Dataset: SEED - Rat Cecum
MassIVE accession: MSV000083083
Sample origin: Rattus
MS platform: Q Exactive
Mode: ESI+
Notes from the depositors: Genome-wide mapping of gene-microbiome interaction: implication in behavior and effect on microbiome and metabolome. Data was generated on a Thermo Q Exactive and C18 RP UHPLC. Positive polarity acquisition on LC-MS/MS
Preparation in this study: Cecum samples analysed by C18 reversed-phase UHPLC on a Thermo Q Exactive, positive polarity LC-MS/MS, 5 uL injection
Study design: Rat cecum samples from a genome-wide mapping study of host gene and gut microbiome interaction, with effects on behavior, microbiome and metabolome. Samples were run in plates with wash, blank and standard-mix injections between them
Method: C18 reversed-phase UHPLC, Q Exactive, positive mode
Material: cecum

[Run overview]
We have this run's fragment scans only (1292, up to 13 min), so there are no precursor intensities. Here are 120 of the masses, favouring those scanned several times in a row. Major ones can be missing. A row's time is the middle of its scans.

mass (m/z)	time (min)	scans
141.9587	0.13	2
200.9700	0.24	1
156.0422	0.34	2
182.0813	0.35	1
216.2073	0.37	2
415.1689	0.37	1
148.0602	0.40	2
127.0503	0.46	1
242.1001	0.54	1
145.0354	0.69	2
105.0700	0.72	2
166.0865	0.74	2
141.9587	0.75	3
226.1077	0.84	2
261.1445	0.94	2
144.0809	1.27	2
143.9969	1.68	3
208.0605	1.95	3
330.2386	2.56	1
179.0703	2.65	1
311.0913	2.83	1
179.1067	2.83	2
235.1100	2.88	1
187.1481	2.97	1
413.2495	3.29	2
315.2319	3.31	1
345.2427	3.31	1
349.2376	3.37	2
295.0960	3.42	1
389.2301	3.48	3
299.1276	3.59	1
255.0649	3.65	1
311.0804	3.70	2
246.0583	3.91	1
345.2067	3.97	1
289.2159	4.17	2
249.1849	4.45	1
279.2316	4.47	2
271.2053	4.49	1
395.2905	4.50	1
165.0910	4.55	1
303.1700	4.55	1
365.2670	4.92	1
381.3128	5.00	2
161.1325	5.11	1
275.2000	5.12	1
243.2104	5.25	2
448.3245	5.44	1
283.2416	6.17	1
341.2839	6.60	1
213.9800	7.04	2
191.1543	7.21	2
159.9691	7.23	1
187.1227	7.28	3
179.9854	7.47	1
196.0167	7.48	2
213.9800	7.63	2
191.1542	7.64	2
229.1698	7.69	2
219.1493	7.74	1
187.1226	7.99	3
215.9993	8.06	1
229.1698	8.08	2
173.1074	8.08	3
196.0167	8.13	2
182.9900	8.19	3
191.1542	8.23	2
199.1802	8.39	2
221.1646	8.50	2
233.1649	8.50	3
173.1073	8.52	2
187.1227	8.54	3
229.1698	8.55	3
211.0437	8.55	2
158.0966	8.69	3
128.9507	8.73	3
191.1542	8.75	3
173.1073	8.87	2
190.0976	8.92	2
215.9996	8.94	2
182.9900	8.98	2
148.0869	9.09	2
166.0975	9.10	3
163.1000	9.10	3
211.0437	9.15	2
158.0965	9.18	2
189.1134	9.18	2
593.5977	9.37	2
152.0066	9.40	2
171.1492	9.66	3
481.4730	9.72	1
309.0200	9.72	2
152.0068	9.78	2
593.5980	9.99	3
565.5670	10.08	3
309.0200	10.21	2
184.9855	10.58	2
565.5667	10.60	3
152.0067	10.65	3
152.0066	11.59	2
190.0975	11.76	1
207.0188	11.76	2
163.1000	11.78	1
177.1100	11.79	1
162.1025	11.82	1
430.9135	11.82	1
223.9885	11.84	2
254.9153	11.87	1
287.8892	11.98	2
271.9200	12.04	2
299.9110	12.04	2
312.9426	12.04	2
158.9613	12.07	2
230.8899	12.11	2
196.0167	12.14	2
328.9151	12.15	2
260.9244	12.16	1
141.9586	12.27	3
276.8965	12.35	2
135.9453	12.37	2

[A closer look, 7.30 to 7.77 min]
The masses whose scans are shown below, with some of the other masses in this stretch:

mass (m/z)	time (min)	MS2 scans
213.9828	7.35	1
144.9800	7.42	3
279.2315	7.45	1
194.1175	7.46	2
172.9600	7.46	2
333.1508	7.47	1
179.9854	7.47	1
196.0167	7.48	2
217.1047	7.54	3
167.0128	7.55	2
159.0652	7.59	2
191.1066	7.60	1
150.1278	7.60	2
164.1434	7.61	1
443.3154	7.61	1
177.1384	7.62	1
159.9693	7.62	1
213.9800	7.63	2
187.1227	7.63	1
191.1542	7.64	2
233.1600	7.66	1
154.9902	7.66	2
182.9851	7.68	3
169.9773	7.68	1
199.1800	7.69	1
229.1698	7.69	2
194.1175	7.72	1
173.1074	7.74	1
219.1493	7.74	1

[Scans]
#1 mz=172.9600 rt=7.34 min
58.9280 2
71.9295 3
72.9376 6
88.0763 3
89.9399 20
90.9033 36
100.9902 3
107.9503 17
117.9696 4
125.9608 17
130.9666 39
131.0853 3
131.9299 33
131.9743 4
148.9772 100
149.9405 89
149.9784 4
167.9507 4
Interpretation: Reads as inorganic or metal-containing ion.

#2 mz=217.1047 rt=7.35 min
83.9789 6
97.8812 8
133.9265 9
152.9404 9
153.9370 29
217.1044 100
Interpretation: Reads as inorganic or metal-containing ion. A better scan would help confirm this.

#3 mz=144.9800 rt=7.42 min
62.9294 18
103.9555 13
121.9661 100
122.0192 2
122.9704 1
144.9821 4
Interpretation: Reads as inorganic or metal-containing ion. A better scan would help confirm this.

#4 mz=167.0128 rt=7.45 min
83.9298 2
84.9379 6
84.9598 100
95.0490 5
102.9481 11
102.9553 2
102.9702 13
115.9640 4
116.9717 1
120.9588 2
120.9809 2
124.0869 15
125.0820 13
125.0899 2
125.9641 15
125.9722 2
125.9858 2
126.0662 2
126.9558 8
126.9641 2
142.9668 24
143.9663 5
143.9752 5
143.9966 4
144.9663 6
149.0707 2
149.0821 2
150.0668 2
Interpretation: Reads as inorganic or metal-containing ion.

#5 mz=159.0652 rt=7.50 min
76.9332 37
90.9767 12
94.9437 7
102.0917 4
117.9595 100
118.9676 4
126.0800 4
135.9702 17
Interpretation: Reads as inorganic or metal-containing ion.

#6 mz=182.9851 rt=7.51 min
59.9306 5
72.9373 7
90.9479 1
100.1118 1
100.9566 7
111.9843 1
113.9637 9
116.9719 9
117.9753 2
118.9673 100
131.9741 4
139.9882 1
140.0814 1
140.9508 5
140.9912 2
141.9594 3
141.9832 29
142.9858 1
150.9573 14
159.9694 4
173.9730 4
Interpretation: Reads as inorganic or metal-containing ion.

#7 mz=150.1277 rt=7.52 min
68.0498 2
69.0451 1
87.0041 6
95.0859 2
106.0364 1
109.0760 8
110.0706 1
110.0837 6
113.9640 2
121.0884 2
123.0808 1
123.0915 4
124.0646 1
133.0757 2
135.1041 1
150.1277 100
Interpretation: Best ion formula, uncertain: C10H16N+.

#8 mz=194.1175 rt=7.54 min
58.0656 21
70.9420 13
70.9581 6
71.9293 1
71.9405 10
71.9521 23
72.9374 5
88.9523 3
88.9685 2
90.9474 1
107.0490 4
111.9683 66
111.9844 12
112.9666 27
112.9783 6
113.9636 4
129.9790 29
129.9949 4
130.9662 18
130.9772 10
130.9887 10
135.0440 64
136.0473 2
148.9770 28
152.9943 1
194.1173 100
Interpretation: C11H16NO2+; most likely C11H16NO2 as [M]+. No structure assigned. Some main peaks are unassigned, so the spectrum may be mixed.

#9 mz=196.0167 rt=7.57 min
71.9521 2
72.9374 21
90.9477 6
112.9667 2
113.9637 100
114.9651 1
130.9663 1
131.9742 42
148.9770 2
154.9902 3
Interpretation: Reads as inorganic or metal-containing ion.

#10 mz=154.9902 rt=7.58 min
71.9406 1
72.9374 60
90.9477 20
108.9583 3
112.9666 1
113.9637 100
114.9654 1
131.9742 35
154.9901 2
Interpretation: Reads as inorganic or metal-containing ion.

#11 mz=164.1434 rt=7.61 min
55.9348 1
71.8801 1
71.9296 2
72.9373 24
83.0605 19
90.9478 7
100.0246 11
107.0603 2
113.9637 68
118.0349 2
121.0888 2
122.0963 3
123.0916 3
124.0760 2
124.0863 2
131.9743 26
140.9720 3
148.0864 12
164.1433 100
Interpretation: Reads as inorganic or metal-containing ion. A better scan would help confirm this.

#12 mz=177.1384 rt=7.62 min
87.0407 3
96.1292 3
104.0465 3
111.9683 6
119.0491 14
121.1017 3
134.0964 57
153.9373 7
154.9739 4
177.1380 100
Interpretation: C11H17N2+; most likely C11H16N2 as [M+H]+. No structure assigned. A better scan would help confirm this.
Peaks: 177.1380 = C11H17N2+ precursor; 134.0964 = C9H12N+ (C2H5N lost); 121.1017 = C9H13+ (C2H4N2 lost)
Possible structures for C11H16N2 [M+H]+ (probability): 1-(3-Methylphenyl)piperazine, Cc1cccc(N2CCNCC2)c1 (0.20); something else (0.80)

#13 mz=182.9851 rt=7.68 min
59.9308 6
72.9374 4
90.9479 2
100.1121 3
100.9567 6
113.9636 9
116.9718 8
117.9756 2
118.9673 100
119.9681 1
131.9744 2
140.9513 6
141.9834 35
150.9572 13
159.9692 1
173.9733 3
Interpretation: Reads as inorganic or metal-containing ion.

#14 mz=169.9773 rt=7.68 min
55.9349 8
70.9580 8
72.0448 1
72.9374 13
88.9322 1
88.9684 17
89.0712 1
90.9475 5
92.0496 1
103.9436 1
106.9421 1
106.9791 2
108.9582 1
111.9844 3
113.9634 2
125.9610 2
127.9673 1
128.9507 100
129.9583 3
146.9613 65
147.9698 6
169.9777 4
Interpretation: Reads as inorganic or metal-containing ion.

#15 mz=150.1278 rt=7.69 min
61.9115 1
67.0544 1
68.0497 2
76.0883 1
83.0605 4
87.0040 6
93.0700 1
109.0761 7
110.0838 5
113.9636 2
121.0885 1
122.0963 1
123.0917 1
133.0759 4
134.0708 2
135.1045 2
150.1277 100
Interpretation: Best ion formula, uncertain: C10H16N+.

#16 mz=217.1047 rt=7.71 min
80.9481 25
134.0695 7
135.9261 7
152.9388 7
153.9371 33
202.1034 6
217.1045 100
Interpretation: Reads as inorganic or metal-containing ion.

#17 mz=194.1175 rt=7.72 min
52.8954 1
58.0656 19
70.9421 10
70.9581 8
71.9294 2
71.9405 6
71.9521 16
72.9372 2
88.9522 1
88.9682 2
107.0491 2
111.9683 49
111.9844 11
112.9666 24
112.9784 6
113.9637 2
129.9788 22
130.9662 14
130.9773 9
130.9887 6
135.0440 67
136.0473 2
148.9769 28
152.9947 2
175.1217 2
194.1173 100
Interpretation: C11H16NO2+; most likely C11H16NO2 as [M]+. No structure assigned.

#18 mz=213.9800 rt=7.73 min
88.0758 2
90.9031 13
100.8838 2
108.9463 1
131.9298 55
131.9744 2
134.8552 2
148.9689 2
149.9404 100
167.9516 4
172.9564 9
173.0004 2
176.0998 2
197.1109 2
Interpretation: Reads as inorganic or metal-containing ion.

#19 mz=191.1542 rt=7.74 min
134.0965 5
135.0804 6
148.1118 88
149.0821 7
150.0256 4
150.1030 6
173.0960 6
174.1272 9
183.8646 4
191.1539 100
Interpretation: C12H19N2+; most likely C12H18N2 as [M+H]+. No structure assigned.
Peaks: 191.1539 = C12H19N2+ precursor; 174.1272 = C12H16N+ (NH3 lost); 148.1118 = C10H14N+ (C2H5N lost); 134.0965 = C9H12N+ (C3H7N lost)

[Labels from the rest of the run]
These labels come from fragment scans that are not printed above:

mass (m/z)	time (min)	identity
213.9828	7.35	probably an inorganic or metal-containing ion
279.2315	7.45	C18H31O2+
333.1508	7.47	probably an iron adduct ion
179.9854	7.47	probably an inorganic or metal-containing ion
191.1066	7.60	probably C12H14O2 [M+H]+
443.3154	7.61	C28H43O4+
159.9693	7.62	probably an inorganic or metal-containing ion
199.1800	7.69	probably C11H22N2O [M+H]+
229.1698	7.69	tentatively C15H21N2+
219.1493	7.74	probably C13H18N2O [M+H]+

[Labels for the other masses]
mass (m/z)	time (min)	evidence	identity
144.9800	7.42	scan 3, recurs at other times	probably an inorganic or metal-containing ion (perhaps background, or a peak's tail)
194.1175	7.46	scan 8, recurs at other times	probably C11H16NO2 [M]+ (the spectrum may be mixed) (perhaps background, or a peak's tail)
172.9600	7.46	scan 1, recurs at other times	probably an inorganic or metal-containing ion (perhaps background, or a peak's tail)
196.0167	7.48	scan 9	probably an inorganic or metal-containing ion
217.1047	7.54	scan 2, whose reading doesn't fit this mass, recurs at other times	not assigned (perhaps background, or a peak's tail)
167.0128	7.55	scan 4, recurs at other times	probably an inorganic or metal-containing ion (perhaps background, or a peak's tail)
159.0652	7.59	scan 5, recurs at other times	probably an inorganic or metal-containing ion (perhaps background, or a peak's tail)
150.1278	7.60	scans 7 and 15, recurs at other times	tentatively C10H16N+ (perhaps background, or a peak's tail)
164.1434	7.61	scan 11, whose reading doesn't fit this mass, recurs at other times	not assigned (perhaps background, or a peak's tail)
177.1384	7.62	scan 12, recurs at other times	probably C11H16N2 [M+H]+ (perhaps background, or a peak's tail)
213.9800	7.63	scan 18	probably an inorganic or metal-containing ion
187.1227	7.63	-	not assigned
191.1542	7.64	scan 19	probably C12H18N2 [M+H]+
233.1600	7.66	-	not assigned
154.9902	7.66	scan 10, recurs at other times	probably an inorganic or metal-containing ion (perhaps background, or a peak's tail)
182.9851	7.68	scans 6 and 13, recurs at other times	probably an inorganic or metal-containing ion (perhaps background, or a peak's tail)
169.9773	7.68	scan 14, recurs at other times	probably an inorganic or metal-containing ion (perhaps background, or a peak's tail)
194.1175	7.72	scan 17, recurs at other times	probably C11H16NO2 [M]+ (perhaps background, or a peak's tail)
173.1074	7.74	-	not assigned